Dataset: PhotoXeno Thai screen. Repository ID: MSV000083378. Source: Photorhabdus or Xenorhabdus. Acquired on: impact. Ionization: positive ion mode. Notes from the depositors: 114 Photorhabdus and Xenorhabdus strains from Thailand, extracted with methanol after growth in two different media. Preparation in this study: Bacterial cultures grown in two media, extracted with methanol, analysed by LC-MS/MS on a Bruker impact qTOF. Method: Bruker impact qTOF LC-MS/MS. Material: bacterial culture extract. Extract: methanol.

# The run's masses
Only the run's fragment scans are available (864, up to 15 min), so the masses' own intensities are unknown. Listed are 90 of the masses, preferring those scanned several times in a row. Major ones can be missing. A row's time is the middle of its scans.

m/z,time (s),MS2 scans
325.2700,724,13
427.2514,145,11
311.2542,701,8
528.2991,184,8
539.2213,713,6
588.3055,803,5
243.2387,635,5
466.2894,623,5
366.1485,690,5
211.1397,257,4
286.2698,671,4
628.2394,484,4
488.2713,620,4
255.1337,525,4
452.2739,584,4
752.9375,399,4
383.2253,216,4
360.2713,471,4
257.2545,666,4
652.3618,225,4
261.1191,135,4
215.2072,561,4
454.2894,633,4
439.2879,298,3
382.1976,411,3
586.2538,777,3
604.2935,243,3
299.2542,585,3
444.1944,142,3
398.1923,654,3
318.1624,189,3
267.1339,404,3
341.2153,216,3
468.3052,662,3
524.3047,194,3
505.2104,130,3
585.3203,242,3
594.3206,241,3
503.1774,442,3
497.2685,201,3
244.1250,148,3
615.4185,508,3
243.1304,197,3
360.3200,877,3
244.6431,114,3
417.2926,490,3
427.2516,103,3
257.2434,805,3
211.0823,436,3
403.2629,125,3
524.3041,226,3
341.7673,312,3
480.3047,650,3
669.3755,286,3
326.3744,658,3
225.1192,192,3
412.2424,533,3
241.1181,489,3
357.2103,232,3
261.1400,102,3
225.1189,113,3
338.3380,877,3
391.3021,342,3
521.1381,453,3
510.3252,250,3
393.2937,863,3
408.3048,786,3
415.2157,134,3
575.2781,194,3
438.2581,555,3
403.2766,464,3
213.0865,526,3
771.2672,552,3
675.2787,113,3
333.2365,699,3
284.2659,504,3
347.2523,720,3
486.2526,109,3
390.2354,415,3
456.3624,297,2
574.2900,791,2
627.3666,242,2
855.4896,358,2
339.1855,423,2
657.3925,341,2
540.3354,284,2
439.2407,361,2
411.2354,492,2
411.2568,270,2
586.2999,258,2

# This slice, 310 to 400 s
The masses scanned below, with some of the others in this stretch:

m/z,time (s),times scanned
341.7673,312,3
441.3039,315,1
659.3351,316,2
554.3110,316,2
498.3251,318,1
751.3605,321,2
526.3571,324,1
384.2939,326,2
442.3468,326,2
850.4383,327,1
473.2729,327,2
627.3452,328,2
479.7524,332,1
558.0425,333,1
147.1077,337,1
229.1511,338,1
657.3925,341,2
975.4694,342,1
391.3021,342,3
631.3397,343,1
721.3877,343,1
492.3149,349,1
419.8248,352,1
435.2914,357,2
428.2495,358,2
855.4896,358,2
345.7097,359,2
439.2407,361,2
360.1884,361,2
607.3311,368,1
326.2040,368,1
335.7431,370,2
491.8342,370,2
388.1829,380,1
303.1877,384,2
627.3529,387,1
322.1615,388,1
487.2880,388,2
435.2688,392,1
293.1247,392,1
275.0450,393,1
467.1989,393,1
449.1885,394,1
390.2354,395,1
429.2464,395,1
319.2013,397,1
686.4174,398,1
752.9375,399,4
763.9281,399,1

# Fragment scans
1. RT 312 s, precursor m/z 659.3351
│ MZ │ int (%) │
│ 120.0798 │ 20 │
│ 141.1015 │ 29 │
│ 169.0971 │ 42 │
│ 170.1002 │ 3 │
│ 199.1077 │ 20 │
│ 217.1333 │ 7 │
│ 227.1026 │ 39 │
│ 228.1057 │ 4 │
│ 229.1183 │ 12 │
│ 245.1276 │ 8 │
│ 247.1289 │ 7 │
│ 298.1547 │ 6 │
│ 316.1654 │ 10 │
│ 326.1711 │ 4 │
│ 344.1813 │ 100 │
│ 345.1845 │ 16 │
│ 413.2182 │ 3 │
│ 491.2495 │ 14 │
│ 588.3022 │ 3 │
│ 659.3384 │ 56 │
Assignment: Ion C32H47N6O9+, likely [M+H]+ of C32H46N6O9; structure open. Estimated probability 1.00. Class: Carboxylic acids and derivatives.
Ranked candidates for C32H46N6O9 [M+H]+:
0.23 CC(N)C(=O)N1CCCC1C(=O)NC(Cc1ccccc1)C(=O)N1CCCC1C(=O)NC(CCC(=O)O)C(=O)NC(C(=O)O)C(C)C (in silico)
0.77 none of these
Peaks:
m/z 141.1015 C7H13N2O+
m/z 169.0971 C8H13N2O2+
m/z 199.1077 C9H15N2O3+
m/z 217.1333 C13H17N2O+
m/z 245.1276 C14H17N2O2+
m/z 659.3384 C32H47N6O9+ precursor

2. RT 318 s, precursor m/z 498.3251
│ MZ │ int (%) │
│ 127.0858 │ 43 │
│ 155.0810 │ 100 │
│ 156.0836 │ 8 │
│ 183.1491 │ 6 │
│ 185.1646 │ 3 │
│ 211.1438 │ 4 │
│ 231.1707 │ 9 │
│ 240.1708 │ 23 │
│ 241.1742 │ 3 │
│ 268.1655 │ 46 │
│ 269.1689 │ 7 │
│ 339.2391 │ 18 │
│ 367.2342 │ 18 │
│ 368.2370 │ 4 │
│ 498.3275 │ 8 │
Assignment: Ion C24H44N5O6+, likely [M+H]+ of C24H43N5O6; structure open. Estimated probability 0.99.
Peaks:
m/z 127.0858 C6H11N2O+
m/z 155.0810 C7H11N2O2+
m/z 183.1491 C10H19N2O+
m/z 211.1438 C11H19N2O2+
m/z 498.3275 C24H44N5O6+ precursor

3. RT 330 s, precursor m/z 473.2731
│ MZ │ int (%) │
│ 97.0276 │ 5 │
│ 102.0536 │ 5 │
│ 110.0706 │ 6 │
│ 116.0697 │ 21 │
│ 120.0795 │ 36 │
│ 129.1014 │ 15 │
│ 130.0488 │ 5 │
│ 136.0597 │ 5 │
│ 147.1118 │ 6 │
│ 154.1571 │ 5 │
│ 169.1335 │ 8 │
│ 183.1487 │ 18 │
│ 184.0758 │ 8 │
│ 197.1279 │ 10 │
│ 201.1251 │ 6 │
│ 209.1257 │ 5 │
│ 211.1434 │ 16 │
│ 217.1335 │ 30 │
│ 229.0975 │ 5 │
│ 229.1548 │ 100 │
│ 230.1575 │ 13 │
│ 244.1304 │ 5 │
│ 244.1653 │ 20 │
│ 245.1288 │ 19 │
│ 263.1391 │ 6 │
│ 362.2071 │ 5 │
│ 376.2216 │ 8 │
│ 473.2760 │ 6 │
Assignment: Ion C25H37N4O5+, likely [M+H]+ of C25H36N4O5; structure open. Estimated probability 0.92.
Ranked candidates for C25H36N4O5 [M+H]+:
0.11 CCC(C)C(NC(=O)C1CCCN1C(=O)C(Cc1ccccc1)NC(=O)C1CCCN1)C(=O)O (in silico)
0.06 CC(C)CC(NC(=O)C1CCCN1C(=O)C(Cc1ccccc1)NC(=O)C1CCCN1)C(=O)O (in silico)
0.83 none of these
Peaks:
m/z 97.0276 C5H5O2+
m/z 102.0536 C4H8NO2+
m/z 110.0706 C5H8N3+
m/z 116.0697 C5H10NO2+
m/z 129.1014 C6H13N2O+
m/z 130.0488 C5H8NO3+
m/z 136.0597 C4H10NO4+
m/z 147.1118 C6H15N2O2+
m/z 154.1571 C10H20N+
m/z 169.1335 C9H17N2O+
m/z 183.1487 C10H19N2O+
m/z 184.0758 C12H10NO+
m/z 197.1279 C10H17N2O2+
m/z 201.1251 C14H17O+
m/z 211.1434 C11H19N2O2+
m/z 217.1335 C13H17N2O+
m/z 376.2216 C20H30N3O4+ (loss of C5H7NO)
m/z 473.2760 C25H37N4O5+ precursor

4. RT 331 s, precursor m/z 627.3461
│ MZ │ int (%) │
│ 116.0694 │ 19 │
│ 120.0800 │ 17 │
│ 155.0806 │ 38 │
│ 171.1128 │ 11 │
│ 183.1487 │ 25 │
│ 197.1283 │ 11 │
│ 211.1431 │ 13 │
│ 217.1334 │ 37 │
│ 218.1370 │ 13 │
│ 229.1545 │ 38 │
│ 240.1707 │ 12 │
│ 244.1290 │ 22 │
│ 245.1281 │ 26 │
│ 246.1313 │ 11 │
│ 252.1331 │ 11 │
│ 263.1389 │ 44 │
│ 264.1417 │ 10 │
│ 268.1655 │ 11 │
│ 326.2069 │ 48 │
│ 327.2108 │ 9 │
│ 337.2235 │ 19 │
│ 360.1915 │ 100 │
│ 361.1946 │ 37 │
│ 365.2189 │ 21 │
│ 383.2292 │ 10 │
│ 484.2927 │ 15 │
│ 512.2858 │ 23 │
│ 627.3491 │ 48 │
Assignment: Ion C32H47N6O7+, likely [M+H]+ of C32H46N6O7; structure open. Estimated probability 1.00.
Peaks:
m/z 116.0694 C5H10NO2+
m/z 155.0806 C7H11N2O2+
m/z 171.1128 C8H15N2O2+
m/z 183.1487 C10H19N2O+
m/z 197.1283 C10H17N2O2+
m/z 211.1431 C11H19N2O2+
m/z 217.1334 C13H17N2O+
m/z 229.1545 C11H21N2O3+
m/z 245.1281 C14H17N2O2+
m/z 252.1331 C12H18N3O3+
m/z 512.2858 C27H38N5O5+
m/z 627.3491 C32H47N6O7+ precursor

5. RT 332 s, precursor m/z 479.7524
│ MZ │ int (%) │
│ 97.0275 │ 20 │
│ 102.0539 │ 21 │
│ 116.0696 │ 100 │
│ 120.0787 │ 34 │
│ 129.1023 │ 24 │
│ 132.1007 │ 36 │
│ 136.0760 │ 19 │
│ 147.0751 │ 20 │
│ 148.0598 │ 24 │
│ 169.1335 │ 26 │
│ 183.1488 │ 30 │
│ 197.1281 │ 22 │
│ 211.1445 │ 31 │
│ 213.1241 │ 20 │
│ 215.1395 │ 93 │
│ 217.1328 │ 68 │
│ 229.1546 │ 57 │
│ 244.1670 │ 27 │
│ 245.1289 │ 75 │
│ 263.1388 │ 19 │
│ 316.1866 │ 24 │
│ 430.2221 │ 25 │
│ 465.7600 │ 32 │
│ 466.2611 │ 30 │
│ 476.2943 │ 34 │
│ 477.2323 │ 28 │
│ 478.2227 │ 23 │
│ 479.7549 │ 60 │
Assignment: Small ions: 116.0696 C5H10NO2+, 102.0539 C4H8NO2+.

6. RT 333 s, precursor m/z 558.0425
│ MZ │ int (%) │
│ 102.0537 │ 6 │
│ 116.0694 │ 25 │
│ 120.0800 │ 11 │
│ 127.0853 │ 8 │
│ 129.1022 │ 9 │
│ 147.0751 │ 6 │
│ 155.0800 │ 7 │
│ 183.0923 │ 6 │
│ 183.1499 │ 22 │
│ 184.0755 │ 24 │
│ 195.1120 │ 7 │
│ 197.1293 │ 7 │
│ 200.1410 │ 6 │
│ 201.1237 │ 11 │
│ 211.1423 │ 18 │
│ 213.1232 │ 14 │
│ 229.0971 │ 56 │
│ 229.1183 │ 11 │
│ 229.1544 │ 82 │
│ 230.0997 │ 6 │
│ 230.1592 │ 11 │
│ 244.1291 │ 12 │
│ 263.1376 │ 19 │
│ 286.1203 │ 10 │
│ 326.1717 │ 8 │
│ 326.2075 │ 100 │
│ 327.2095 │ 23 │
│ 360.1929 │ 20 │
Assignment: Small ions: 116.0694 C5H10NO2+, 102.0537 C4H8NO2+.

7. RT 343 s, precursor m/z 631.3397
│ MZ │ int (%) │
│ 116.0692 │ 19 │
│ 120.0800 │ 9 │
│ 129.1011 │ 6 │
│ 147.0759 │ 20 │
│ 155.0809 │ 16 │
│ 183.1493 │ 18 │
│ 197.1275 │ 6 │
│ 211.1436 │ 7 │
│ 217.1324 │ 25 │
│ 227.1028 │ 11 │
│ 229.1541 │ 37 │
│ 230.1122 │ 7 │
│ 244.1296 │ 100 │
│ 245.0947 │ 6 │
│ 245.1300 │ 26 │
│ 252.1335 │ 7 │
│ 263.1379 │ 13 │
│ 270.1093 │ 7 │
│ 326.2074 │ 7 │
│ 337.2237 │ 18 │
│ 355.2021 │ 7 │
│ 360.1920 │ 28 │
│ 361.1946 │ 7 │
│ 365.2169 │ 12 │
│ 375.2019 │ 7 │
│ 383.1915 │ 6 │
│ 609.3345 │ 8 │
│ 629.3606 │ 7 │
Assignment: Ion C31H47N6O8+, likely [M+H]+ of C31H46N6O8; structure open. Estimated probability 0.90.
Peaks:
m/z 116.0692 C5H10NO2+
m/z 129.1011 C6H13N2O+
m/z 147.0759 C5H11N2O3+
m/z 155.0809 C7H11N2O2+
m/z 183.1493 C10H19N2O+
m/z 197.1275 C10H17N2O2+
m/z 211.1436 C11H19N2O2+
m/z 217.1324 C13H17N2O+
m/z 229.1541 C11H21N2O3+
m/z 230.1122 C9H16N3O4+
m/z 252.1335 C12H18N3O3+
m/z 263.1379 C14H19N2O3+

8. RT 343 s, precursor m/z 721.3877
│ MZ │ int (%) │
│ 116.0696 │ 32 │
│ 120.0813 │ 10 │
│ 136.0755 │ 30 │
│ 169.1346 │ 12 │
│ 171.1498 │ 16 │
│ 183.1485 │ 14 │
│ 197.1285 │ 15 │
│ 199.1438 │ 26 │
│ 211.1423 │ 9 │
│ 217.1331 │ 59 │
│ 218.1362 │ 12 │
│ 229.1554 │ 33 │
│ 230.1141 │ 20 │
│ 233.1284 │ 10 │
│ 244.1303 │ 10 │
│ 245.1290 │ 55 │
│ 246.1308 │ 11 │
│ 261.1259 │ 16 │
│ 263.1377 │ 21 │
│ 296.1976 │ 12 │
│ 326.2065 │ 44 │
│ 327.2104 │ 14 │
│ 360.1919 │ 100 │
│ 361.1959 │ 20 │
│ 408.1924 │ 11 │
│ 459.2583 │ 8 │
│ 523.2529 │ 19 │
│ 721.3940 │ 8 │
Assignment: Ion C38H53N6O8+, likely [M+H]+ of C38H52N6O8; structure open. Estimated probability 0.98. Class: Polypeptides.
Peaks:
m/z 116.0696 C5H10NO2+
m/z 136.0755 C8H10NO+
m/z 171.1498 C9H19N2O+
m/z 183.1485 C10H19N2O+
m/z 197.1285 C10H17N2O2+
m/z 199.1438 C10H19N2O2+
m/z 211.1423 C11H19N2O2+
m/z 217.1331 C13H17N2O+
m/z 261.1259 C19H17O+
m/z 263.1377 C14H19N2O3+
m/z 721.3940 C38H53N6O8+ precursor

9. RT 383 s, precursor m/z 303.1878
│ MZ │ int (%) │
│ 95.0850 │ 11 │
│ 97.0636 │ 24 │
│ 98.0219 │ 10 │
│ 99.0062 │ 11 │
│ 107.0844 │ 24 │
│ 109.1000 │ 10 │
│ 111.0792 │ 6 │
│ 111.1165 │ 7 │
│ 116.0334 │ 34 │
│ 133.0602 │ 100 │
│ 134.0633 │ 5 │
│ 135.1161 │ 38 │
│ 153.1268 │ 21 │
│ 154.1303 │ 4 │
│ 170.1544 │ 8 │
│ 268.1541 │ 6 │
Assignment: Ion C14H27N2O5+, likely [M+H]+ of C14H26N2O5; structure open. Estimated probability 0.99.
Peaks:
m/z 95.0850 C7H11+
m/z 97.0636 C6H9O+
m/z 98.0219 C4H4NO2+
m/z 99.0062 C4H3O3+
m/z 107.0844 C8H11+
m/z 109.1000 C8H13+
m/z 111.0792 C7H11O+
m/z 111.1165 C8H15+
m/z 116.0334 C4H6NO3+
m/z 133.0602 C4H9N2O3+
m/z 135.1161 C10H15+
m/z 153.1268 C10H17O+
m/z 170.1544 C10H20NO+
m/z 268.1541 C14H22NO4+ (loss of H2O + NH3)

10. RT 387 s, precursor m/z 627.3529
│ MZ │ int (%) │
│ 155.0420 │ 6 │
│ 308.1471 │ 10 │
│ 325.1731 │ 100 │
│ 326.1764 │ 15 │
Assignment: Comes out with scan 9, and the two masses fit one molecule, C14H26N2O5, as [M+H]+ there and [2M+Na]+ here. That would make the ion C28H52N4NaO10+.

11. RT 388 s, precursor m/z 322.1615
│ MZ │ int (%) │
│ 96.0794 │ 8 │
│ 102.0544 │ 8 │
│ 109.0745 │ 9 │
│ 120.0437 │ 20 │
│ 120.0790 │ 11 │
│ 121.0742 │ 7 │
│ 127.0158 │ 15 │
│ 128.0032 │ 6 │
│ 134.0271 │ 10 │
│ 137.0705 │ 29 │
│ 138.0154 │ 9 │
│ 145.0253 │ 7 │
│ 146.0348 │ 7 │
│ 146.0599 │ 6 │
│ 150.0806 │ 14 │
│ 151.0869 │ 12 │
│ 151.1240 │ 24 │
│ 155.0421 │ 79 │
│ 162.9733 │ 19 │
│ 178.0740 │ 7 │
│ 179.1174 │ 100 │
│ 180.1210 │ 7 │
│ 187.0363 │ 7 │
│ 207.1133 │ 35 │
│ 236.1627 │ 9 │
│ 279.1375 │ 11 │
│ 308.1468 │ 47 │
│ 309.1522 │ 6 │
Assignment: Small ions: 151.1240 C9H15N2+, 102.0544 C4H8NO2+.

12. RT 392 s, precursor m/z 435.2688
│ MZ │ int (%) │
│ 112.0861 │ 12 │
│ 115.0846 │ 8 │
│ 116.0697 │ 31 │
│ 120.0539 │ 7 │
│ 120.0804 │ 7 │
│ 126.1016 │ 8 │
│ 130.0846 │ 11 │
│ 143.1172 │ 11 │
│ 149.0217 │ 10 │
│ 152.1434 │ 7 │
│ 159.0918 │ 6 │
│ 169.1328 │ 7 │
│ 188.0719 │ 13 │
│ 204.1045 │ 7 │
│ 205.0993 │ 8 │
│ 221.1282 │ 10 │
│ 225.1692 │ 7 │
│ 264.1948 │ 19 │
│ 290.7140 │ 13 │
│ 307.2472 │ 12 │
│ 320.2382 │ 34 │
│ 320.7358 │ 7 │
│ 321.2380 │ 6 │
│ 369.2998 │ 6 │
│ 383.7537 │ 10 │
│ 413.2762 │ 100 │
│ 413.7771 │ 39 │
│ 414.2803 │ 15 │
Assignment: Small ions: 152.1434 C10H18N+, 116.0697 C5H10NO2+, 115.0846 C5H11N2O+.

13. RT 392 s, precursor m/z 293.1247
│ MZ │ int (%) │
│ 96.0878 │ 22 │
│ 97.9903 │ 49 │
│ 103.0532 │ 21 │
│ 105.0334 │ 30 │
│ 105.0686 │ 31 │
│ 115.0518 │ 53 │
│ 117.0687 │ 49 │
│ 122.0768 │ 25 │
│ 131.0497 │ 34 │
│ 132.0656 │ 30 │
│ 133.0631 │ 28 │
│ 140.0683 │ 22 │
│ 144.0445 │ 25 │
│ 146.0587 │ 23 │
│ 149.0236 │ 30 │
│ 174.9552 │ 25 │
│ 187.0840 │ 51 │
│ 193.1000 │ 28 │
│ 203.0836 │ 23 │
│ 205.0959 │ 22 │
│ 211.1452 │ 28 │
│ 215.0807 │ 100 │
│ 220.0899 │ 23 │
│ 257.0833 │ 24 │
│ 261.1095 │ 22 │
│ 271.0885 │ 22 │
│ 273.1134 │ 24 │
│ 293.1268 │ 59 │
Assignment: Precursor loses C6H6 to 215.0807. Tentative formulas, best first: C18H17N2O2+ 0.15.

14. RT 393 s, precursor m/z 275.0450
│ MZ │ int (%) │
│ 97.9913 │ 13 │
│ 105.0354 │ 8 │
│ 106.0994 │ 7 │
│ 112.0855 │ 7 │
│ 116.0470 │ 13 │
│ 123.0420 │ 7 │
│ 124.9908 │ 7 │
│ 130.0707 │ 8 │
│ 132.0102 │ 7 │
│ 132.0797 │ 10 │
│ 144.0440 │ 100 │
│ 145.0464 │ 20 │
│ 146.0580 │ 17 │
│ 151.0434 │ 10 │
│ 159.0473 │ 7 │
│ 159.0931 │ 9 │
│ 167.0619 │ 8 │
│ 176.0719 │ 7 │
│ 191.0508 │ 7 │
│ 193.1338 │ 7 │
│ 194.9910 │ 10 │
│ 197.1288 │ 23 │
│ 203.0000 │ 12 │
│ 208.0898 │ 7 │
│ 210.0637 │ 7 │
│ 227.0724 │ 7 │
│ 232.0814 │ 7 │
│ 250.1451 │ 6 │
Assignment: Ion C13H11N2O3S+, likely [M+H]+ of C13H10N2O3S; structure open. This scan alone may not settle the call. Estimated probability 0.87.
Ranked candidates for C13H10N2O3S [M+H]+:
0.12 Indolokine A4, O=C(C1=NC(C(=O)O)CS1)c1c[nH]c2ccccc12
0.88 none of these
Peaks:
m/z 116.0470 C8H6N+
m/z 123.0420 C7H7O2+
m/z 132.0102 C4H6NO2S+
m/z 144.0440 C9H6NO+
m/z 146.0580 C9H8NO+
m/z 191.0508 C11H11OS+ (loss of C2N2O2)

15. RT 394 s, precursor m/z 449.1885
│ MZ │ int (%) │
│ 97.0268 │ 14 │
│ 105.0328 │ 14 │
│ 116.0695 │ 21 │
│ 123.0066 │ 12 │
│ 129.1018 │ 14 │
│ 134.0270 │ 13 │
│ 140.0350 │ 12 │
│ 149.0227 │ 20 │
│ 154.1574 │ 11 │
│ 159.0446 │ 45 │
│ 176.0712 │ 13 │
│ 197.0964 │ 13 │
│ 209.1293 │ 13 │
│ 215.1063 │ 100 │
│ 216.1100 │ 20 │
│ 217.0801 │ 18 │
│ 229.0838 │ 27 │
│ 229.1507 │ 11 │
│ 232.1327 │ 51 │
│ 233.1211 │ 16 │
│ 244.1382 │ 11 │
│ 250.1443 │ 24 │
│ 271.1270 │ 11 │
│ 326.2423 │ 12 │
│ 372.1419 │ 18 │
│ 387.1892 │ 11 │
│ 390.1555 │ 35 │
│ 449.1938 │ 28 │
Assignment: Ion formula probably C22H29N2O8+. Estimated probability 0.58.
Ranked candidates for C22H28N2O8 [M+H]+:
0.31 CC(=O)NC1CC(=O)OC1C(O)C(=O)NC(CC(C)C)C1Cc2cccc(O)c2C(=O)O1
0.69 none of these
Peaks:
m/z 97.0268 C5H5O2+
m/z 105.0328 C7H5O+
m/z 116.0695 C5H10NO2+
m/z 129.1018 C6H13N2O+
m/z 140.0350 C6H6NO3+
m/z 149.0227 C8H5O3+
m/z 154.1574 C10H20N+
m/z 159.0446 C10H7O2+
m/z 176.0712 C10H10NO2+
m/z 197.0964 C14H13O+
m/z 215.1063 C14H15O2+
m/z 217.0801 C8H13N2O5+
m/z 229.0838 C14H13O3+
m/z 229.1507 C11H21N2O3+
m/z 232.1327 C14H18NO2+
m/z 250.1443 C14H20NO3+
m/z 271.1270 C12H19N2O5+
m/z 372.1419 C20H22NO6+ (loss of C2H7NO2)
m/z 387.1892 C21H27N2O5+ (loss of CH2O3)
m/z 390.1555 C20H24NO7+ (loss of C2H5NO)
m/z 449.1938 C22H29N2O8+ precursor

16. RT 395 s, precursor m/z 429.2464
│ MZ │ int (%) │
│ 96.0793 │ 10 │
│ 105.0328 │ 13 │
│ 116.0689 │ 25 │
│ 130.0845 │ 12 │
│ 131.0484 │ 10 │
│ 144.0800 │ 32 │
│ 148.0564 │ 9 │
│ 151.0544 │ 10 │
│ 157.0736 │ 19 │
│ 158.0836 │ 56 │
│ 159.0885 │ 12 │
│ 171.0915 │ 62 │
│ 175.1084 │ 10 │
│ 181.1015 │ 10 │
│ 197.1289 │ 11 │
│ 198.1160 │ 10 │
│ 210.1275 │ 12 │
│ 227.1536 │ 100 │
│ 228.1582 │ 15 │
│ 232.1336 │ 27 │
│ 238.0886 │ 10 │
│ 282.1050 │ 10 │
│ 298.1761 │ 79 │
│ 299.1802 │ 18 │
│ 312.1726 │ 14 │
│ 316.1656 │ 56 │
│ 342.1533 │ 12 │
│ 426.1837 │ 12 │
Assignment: Ion C23H33N4O4+, likely [M+H]+ of C23H32N4O4; structure open. This scan alone may not settle the call. Estimated probability 0.75.
Peaks:
m/z 96.0793 C6H10N+
m/z 105.0328 C7H5O+
m/z 116.0689 C5H10NO2+
m/z 130.0845 C6H12NO2+
m/z 131.0484 C9H7O+
m/z 144.0800 C10H10N+
m/z 151.0544 C12H7+
m/z 157.0736 C10H9N2+
m/z 171.0915 C11H11N2+
m/z 175.1084 C7H15N2O3+
m/z 181.1015 C14H13+
m/z 197.1289 C10H17N2O2+
m/z 210.1275 C15H16N+
m/z 227.1536 C15H19N2+
m/z 232.1336 C14H18NO2+

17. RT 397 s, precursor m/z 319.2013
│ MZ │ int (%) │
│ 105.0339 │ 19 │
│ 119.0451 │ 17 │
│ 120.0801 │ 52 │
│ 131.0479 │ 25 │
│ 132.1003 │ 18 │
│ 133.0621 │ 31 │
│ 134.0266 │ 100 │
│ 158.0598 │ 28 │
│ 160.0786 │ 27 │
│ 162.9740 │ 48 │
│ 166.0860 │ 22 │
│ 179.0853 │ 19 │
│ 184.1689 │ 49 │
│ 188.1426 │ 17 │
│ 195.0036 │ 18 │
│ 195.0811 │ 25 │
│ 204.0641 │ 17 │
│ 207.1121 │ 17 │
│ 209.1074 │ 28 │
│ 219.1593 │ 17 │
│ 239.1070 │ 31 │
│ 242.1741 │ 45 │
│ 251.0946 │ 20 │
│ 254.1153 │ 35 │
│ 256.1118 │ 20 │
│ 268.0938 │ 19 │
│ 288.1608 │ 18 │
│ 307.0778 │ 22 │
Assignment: Precursor loses CH5N to 288.1608.

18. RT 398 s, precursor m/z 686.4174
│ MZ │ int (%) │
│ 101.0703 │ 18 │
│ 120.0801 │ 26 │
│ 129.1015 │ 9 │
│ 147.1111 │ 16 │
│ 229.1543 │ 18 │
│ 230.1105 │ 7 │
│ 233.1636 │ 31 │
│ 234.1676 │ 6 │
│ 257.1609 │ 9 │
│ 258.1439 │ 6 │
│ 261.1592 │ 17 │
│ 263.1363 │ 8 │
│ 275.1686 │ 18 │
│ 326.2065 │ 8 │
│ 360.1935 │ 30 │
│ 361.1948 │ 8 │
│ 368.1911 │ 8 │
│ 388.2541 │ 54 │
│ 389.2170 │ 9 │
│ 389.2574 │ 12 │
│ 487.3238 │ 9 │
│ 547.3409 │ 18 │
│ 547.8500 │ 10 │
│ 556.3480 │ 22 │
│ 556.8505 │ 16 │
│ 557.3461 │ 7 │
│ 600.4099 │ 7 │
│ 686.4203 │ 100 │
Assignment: Small ions: 101.0703 C4H9N2O+.

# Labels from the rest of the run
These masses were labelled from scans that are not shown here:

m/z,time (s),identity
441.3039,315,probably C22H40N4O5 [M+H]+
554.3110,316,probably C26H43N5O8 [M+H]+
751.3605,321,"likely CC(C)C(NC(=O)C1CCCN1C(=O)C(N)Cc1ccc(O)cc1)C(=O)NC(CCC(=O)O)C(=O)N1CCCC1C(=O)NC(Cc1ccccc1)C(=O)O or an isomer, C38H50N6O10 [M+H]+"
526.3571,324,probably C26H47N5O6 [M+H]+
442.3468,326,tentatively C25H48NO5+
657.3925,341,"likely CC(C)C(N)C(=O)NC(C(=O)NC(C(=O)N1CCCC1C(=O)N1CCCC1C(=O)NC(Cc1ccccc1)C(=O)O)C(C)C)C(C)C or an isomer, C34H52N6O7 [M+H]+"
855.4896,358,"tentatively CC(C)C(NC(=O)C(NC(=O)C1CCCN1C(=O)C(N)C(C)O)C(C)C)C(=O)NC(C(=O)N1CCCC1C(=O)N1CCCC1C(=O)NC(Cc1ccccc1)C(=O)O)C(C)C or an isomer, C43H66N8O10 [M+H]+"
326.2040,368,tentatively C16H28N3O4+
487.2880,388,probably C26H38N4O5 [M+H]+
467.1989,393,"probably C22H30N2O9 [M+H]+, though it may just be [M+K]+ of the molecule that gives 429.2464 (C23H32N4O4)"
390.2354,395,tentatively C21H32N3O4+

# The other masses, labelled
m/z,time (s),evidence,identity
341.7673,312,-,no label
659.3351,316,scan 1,probably C32H46N6O9 [M+H]+
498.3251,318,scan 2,probably C24H43N5O6 [M+H]+
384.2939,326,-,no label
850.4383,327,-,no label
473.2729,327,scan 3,probably C25H36N4O5 [M+H]+
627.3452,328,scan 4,probably C32H46N6O7 [M+H]+
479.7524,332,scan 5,no label
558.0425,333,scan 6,no label
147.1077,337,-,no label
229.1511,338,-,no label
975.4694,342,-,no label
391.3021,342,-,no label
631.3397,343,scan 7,probably C31H46N6O8 [M+H]+
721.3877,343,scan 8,probably C38H52N6O8 [M+H]+
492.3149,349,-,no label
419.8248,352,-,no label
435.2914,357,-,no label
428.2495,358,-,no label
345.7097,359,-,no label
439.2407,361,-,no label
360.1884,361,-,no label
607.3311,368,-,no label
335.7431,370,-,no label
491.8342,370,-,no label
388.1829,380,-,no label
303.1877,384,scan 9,probably C14H26N2O5 [M+H]+
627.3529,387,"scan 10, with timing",probably [2M+Na]+ of the molecule that gives 303.1877 (C14H26N2O5)
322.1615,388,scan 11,no label
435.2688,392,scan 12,no label
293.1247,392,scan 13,no label
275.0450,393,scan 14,probably C13H10N2O3S [M+H]+
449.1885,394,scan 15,tentatively C22H29N2O8+
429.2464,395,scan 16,probably C23H32N4O4 [M+H]+
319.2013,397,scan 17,no label
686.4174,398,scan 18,no label
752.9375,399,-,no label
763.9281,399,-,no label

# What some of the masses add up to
- At 384 s, 2 masses probably come from one molecule, C14H26N2O5: 303.1877 [M+H]+ and 627.3529 [2M+Na]+.